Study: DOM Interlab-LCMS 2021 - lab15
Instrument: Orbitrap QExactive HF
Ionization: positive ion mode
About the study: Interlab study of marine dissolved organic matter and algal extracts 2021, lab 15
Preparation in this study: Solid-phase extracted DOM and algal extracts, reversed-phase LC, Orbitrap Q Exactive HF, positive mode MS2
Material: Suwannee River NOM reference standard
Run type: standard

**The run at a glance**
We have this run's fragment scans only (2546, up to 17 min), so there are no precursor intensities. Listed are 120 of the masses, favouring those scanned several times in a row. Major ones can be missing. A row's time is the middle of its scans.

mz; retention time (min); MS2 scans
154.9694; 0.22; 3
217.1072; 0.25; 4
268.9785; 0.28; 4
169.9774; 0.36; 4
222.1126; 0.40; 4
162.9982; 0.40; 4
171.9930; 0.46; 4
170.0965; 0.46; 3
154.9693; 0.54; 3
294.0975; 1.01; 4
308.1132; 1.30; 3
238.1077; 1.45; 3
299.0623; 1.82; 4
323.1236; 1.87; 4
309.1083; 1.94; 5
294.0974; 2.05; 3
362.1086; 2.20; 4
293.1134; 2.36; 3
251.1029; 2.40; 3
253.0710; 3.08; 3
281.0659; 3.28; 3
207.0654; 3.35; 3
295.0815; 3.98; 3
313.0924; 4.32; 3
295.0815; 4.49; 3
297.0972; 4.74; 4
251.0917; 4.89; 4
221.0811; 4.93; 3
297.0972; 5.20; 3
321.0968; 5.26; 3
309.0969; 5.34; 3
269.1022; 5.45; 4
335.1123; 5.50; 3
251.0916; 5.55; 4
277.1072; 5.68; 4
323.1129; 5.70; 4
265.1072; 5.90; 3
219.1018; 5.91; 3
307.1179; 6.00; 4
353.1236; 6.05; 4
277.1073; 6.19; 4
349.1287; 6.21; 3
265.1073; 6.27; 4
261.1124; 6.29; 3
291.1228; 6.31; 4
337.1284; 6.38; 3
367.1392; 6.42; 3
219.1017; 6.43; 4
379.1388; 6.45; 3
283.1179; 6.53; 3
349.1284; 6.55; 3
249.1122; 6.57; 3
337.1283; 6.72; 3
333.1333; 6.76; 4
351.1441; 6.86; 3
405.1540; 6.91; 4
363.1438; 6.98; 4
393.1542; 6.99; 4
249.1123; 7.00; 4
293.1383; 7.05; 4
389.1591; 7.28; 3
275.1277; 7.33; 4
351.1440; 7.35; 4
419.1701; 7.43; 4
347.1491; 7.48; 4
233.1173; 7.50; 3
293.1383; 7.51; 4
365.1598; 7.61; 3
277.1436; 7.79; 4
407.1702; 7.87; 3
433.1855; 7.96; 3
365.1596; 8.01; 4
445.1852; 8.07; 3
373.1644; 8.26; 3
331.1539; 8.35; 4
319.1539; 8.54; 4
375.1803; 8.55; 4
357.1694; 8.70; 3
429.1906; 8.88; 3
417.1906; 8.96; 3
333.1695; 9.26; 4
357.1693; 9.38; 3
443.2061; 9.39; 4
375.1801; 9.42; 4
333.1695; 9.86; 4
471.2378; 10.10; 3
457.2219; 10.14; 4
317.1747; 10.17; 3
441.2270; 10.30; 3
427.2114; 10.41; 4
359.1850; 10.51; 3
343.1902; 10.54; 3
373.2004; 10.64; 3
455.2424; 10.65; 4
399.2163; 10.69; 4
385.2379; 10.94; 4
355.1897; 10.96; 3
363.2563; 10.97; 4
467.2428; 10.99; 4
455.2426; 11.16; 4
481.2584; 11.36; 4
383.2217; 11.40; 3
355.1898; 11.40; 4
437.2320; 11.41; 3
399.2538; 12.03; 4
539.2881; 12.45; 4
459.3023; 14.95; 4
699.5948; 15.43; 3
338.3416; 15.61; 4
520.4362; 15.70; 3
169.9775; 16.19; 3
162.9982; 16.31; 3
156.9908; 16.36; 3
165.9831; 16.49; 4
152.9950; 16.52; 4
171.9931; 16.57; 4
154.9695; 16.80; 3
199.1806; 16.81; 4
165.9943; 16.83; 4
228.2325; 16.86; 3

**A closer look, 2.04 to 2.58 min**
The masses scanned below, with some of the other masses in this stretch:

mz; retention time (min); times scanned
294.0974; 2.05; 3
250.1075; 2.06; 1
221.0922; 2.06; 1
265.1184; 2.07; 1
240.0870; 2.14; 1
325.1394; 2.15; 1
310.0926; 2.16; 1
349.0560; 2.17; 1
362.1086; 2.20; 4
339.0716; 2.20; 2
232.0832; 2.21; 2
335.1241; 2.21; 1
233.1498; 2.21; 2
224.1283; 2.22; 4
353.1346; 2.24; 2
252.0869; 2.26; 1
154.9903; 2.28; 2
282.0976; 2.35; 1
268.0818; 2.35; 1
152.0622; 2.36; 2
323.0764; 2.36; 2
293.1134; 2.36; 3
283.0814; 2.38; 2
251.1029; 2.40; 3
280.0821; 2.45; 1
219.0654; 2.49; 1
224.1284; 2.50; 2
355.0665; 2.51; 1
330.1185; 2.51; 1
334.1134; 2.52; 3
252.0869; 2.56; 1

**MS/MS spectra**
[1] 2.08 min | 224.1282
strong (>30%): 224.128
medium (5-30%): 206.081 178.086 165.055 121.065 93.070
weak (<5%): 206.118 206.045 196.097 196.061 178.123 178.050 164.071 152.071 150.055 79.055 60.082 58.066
Composition C12H18NO3+; not identified further. (p = 1.00).
Peak formulas, by exact mass:
224.128 C12H18NO3+ (precursor)
206.118 C12H16NO2+ (H2O lost)
196.097 C10H14NO3+ (C2H4 lost)
178.123 C11H16NO+ (CH2O2 lost)
178.086 C10H12NO2+ (C2H6O lost)
165.055 C9H9O3+ (C3H9N lost)
164.071 C9H10NO2+ (C3H8O lost)
152.071 C8H10NO2+ (C4H8O lost)
150.055 C8H8NO2+ (C4H10O lost)
121.065 C8H9O+
93.070 C7H9+
79.055 C6H7+
60.082 C3H10N+
58.066 C3H8N+

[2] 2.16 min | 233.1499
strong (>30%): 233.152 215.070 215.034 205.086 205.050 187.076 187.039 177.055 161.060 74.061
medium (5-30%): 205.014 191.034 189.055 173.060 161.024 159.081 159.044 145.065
Ion formula probably C10H21N2O4+.

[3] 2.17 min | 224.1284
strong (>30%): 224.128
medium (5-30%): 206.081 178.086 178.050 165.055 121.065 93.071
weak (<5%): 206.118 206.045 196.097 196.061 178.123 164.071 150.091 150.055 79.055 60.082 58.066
Composition C12H18NO3+; not identified further. (p = 1.00).
Peak formulas, by exact mass:
224.128 C12H18NO3+ (precursor)
206.118 C12H16NO2+ (H2O lost)
196.097 C10H14NO3+ (C2H4 lost)
178.123 C11H16NO+ (CH2O2 lost)
178.086 C10H12NO2+ (C2H6O lost)
165.055 C9H9O3+ (C3H9N lost)
164.071 C9H10NO2+ (C3H8O lost)
150.091 C9H12NO+ (C3H6O2 lost)
150.055 C8H8NO2+ (C4H10O lost)
121.065 C8H9O+
93.071 C7H9+
79.055 C6H7+
60.082 C3H10N+
58.066 C3H8N+

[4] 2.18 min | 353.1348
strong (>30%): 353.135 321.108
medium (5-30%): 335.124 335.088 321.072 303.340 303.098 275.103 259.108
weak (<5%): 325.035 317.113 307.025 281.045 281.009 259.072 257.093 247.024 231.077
Ion C16H21N2O7+, likely [M+H]+ of C16H20N2O7; structure open. A better scan would help confirm this. (p = 0.71).
Peak formulas, by exact mass:
353.135 C16H21N2O7+ (precursor)
335.124 C16H19N2O6+ (H2O lost)
321.108 C15H17N2O6+ (CH4O lost)
317.113 C16H17N2O5+ (2 H2O lost)
303.098 C15H15N2O5+
275.103 C14H15N2O4+ (C2H6O3 lost)
259.108 C14H15N2O3+ (C2H6O4 lost)
259.072 C13H11N2O4+
257.093 C14H13N2O3+
231.077 C12H11N2O3+

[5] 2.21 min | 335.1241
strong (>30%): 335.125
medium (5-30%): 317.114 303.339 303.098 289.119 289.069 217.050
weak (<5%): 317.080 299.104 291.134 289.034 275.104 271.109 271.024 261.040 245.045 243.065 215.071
Ion C16H19N2O6+, likely [M+H]+ of C16H18N2O6; structure open. (p = 0.70).
Peak formulas, by exact mass:
335.125 C16H19N2O6+ (precursor)
317.114 C16H17N2O5+ (H2O lost)
303.098 C15H15N2O5+ (CH4O lost)
299.104 C16H15N2O4+ (2 H2O lost)
291.134 C15H19N2O4+ (CO2 lost)
289.119 C15H17N2O4+ (CH2O2 lost)
275.104 C14H15N2O4+ (C2H4O2 lost)
271.109 C15H15N2O3+ (CH2O2 + H2O lost)
261.040 C13H9O6+ (C3H10N2 lost)
245.045 C13H9O5+ (C3H10N2O lost)
217.050 C12H9O4+
215.071 C13H11O3+

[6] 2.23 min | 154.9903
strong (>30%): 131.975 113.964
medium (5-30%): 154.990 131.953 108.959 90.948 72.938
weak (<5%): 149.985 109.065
Likely inorganic or metal-containing ion. (p = 0.80)

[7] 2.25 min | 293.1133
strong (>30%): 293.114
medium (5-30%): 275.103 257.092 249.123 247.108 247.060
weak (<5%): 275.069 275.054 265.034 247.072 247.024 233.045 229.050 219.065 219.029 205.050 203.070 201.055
Ion C14H17N2O5+, likely [M+H]+ of C14H16N2O5; structure open. (p = 0.72).
Peak formulas, by exact mass:
293.114 C14H17N2O5+ (precursor)
275.103 C14H15N2O4+ (H2O lost)
247.108 C13H15N2O3+ (CH2O2 lost)
247.072 C12H11N2O4+ (C2H6O lost)
233.045 C12H9O5+ (C2H8N2 lost)
219.065 C12H11O4+ (C2H6N2O lost)
219.029 C11H7O5+ (C3H10N2 lost)
205.050 C11H9O4+ (C3H8N2O lost)
201.055 C12H9O3+ (C2H8N2O2 lost)

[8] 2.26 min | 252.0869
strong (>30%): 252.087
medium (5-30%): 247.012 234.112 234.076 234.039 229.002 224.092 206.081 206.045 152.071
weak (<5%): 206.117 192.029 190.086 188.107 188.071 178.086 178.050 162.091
Ion formula probably C12H14NO5+.

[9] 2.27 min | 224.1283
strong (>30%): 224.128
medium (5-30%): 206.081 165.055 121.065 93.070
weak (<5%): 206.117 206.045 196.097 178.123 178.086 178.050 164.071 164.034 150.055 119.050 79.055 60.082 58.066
Composition C12H18NO3+; not identified further. (p = 1.00).
Peak formulas, by exact mass:
224.128 C12H18NO3+ (precursor)
206.117 C12H16NO2+ (H2O lost)
178.123 C11H16NO+ (CH2O2 lost)
178.086 C10H12NO2+ (C2H6O lost)
165.055 C9H9O3+ (C3H9N lost)
164.071 C9H10NO2+ (C3H8O lost)
150.055 C8H8NO2+ (C4H10O lost)
121.065 C8H9O+
119.050 C8H7O+
93.070 C7H9+
79.055 C6H7+
60.082 C3H10N+
58.066 C3H8N+

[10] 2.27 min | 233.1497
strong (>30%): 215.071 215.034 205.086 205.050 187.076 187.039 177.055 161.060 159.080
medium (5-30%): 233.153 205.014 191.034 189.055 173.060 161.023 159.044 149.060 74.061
Ion formula probably C10H21N2O4+.

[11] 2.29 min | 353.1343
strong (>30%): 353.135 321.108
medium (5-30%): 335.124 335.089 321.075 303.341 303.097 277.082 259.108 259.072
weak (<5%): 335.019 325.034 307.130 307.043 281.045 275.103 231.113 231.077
Composition C16H21N2O7+; not identified further. A better scan would help confirm this.

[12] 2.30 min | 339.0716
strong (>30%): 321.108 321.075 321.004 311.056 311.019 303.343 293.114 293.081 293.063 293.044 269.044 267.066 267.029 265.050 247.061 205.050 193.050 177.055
No confident formula. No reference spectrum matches.

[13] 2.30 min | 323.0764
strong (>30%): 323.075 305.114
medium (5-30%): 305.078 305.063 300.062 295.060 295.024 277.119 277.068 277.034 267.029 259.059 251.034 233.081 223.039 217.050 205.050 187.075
Ion formula probably C15H15O8+.

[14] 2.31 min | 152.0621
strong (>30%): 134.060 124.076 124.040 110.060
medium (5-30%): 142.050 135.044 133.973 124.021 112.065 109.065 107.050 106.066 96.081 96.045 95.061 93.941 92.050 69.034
No confident formula. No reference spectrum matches.

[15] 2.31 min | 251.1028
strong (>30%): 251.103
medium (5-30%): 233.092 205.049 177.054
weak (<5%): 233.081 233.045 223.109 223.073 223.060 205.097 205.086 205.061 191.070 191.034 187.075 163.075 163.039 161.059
Ion formula probably C12H15N2O4+.

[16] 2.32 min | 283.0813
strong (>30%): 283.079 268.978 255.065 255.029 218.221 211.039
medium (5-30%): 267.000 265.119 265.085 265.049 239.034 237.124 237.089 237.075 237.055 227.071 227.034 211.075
No confident formula. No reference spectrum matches.

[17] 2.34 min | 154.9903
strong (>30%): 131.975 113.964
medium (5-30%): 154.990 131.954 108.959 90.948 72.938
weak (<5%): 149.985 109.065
Likely inorganic or metal-containing ion. (p = 0.80)

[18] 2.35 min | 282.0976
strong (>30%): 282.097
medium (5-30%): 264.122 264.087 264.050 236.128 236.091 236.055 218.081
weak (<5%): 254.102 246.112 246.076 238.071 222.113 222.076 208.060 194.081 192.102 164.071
Ion C13H16NO6+, likely [M+H]+ of C13H15NO6; structure open.

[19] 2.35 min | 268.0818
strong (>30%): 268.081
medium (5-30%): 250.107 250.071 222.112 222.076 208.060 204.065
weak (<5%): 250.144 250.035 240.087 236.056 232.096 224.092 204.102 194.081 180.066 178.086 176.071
Ion C12H14NO6+, likely [M+H]+ of C12H13NO6; structure open.

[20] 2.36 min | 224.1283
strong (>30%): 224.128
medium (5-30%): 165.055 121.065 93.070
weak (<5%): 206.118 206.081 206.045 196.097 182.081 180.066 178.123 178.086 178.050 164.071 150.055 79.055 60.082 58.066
Composition C12H18NO3+; not identified further. (p = 1.00).
Peak formulas, by exact mass:
224.128 C12H18NO3+ (precursor)
206.118 C12H16NO2+ (H2O lost)
196.097 C10H14NO3+ (C2H4 lost)
182.081 C9H12NO3+ (C3H6 lost)
180.066 C9H10NO3+ (C3H8 lost)
178.123 C11H16NO+ (CH2O2 lost)
178.086 C10H12NO2+ (C2H6O lost)
165.055 C9H9O3+ (C3H9N lost)
164.071 C9H10NO2+ (C3H8O lost)
150.055 C8H8NO2+ (C4H10O lost)
121.065 C8H9O+
93.070 C7H9+
79.055 C6H7+
60.082 C3H10N+
58.066 C3H8N+

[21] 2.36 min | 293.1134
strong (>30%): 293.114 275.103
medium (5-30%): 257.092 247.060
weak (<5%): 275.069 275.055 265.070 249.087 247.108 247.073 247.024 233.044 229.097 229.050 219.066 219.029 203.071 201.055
Ion formula probably C14H17N2O5+. (p = 0.90).
Peak formulas, by exact mass:
293.114 C14H17N2O5+ (precursor)
275.103 C14H15N2O4+ (H2O lost)
257.092 C14H13N2O3+ (2 H2O lost)
249.087 C12H13N2O4+ (C2H4O lost)
247.108 C13H15N2O3+ (CH2O2 lost)
247.073 C12H11N2O4+ (C2H6O lost)
247.060 C13H11O5+ (CH6N2 lost)
229.050 C13H9O4+
219.066 C12H11O4+ (C2H6N2O lost)
219.029 C11H7O5+ (C3H10N2 lost)
203.071 C12H11O3+ (C2H6N2O2 lost)
201.055 C12H9O3+ (C2H8N2O2 lost)

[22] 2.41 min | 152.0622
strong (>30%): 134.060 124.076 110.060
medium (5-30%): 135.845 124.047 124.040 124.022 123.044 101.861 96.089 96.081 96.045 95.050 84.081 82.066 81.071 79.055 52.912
No confident formula. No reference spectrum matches.

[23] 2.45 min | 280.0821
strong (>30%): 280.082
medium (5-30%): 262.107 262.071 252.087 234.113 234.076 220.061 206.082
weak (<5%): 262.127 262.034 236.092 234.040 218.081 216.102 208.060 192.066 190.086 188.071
Ion C13H14NO6+, likely [M+H]+ of C13H13NO6; structure open. (p = 0.73).
Peak formulas, by exact mass:
280.082 C13H14NO6+ (precursor)
262.071 C13H12NO5+ (H2O lost)
252.087 C12H14NO5+ (CO lost)
236.092 C12H14NO4+ (CO2 lost)
234.040 C11H8NO5+ (C2H6O lost)
220.061 C11H10NO4+ (C2H4O2 lost)
218.081 C12H12NO3+ (CH2O3 lost)
208.060 C10H10NO4+ (C3H4O2 lost)
206.082 C11H12NO3+ (C2H2O3 lost)
192.066 C10H10NO3+ (C3H4O3 lost)
190.086 C11H12NO2+ (C2H2O4 lost)
188.071 C11H10NO2+ (C2H4O4 lost)

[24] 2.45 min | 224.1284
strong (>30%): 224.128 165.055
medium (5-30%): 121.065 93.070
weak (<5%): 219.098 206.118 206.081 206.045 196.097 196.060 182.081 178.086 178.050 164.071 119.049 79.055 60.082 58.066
Composition C12H18NO3+; not identified further. (p = 1.00).
Peak formulas, by exact mass:
224.128 C12H18NO3+ (precursor)
206.118 C12H16NO2+ (H2O lost)
196.097 C10H14NO3+ (C2H4 lost)
182.081 C9H12NO3+ (C3H6 lost)
178.086 C10H12NO2+ (C2H6O lost)
165.055 C9H9O3+ (C3H9N lost)
164.071 C9H10NO2+ (C3H8O lost)
121.065 C8H9O+
119.049 C8H7O+
93.070 C7H9+
79.055 C6H7+
60.082 C3H10N+
58.066 C3H8N+

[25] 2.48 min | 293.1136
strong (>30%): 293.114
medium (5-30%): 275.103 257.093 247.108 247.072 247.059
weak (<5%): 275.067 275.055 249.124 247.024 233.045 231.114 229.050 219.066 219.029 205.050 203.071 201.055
Ion formula probably C14H17N2O5+. (p = 0.84).
Peak formulas, by exact mass:
293.114 C14H17N2O5+ (precursor)
275.103 C14H15N2O4+ (H2O lost)
257.093 C14H13N2O3+ (2 H2O lost)
249.124 C13H17N2O3+ (CO2 lost)
247.108 C13H15N2O3+ (CH2O2 lost)
247.072 C12H11N2O4+ (C2H6O lost)
233.045 C12H9O5+ (C2H8N2 lost)
231.114 C13H15N2O2+ (CH2O3 lost)
229.050 C13H9O4+
219.066 C12H11O4+ (C2H6N2O lost)
219.029 C11H7O5+ (C3H10N2 lost)
205.050 C11H9O4+ (C3H8N2O lost)
203.071 C12H11O3+ (C2H6N2O2 lost)
201.055 C12H9O3+ (C2H8N2O2 lost)

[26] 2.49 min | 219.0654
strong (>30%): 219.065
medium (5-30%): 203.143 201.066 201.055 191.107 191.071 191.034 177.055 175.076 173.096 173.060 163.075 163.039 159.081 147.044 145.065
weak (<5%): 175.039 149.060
Composition C12H11O4+; not identified further. (p = 1.00).
Peak formulas, by exact mass:
219.065 C12H11O4+ (precursor)
201.055 C12H9O3+ (H2O lost)
191.071 C11H11O3+ (CO lost)
191.034 C10H7O4+ (C2H4 lost)
177.055 C10H9O3+ (C2H2O lost)
175.076 C11H11O2+ (CO2 lost)
175.039 C10H7O3+ (C2H4O lost)
173.060 C11H9O2+ (CH2O2 lost)
163.075 C10H11O2+ (C2O2 lost)
163.039 C9H7O3+ (C3H4O lost)
149.060 C9H9O2+ (C3H2O2 lost)
147.044 C9H7O2+ (C3H4O2 lost)
145.065 C10H9O+ (C2H2O3 lost)

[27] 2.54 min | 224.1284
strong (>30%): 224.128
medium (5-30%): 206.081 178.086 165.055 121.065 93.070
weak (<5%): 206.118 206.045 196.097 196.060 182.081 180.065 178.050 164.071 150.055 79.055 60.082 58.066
Composition C12H18NO3+; not identified further. (p = 1.00).
Peak formulas, by exact mass:
224.128 C12H18NO3+ (precursor)
206.118 C12H16NO2+ (H2O lost)
196.097 C10H14NO3+ (C2H4 lost)
178.086 C10H12NO2+ (C2H6O lost)
165.055 C9H9O3+ (C3H9N lost)
164.071 C9H10NO2+ (C3H8O lost)
150.055 C8H8NO2+ (C4H10O lost)
121.065 C8H9O+
93.070 C7H9+
79.055 C6H7+
60.082 C3H10N+
58.066 C3H8N+

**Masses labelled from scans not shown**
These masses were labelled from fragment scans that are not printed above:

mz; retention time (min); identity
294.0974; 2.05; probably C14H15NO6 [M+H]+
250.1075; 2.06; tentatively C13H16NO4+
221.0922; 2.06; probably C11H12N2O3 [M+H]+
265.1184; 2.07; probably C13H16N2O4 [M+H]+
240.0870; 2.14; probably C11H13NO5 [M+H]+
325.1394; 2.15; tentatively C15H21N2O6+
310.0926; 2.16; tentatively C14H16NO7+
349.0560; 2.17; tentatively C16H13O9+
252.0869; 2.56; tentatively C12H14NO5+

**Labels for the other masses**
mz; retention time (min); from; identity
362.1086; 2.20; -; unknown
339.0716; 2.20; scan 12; unknown
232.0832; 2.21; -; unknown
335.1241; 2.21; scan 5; probably C16H18N2O6 [M+H]+
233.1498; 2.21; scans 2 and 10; tentatively C10H21N2O4+
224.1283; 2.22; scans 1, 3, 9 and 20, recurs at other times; C12H18NO3+ (perhaps background, or a peak's tail)
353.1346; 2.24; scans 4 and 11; probably C16H20N2O7 [M+H]+
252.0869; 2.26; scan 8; tentatively C12H14NO5+
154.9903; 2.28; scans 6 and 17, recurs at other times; probably an inorganic or metal-containing ion (perhaps background, or a peak's tail)
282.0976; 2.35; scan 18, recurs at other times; probably C13H15NO6 [M+H]+ (perhaps background, or a peak's tail)
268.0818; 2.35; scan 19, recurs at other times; probably C12H13NO6 [M+H]+ (perhaps background, or a peak's tail)
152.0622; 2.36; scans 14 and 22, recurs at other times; unknown (perhaps background, or a peak's tail)
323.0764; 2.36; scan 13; tentatively C15H15O8+
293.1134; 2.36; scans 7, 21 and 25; probably C14H16N2O5 [M+H]+
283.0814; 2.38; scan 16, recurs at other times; unknown (perhaps background, or a peak's tail)
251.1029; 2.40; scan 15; tentatively C12H15N2O4+
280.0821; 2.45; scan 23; probably C13H13NO6 [M+H]+
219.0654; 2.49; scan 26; C12H11O4+
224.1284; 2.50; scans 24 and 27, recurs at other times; C12H18NO3+ (perhaps background, or a peak's tail)
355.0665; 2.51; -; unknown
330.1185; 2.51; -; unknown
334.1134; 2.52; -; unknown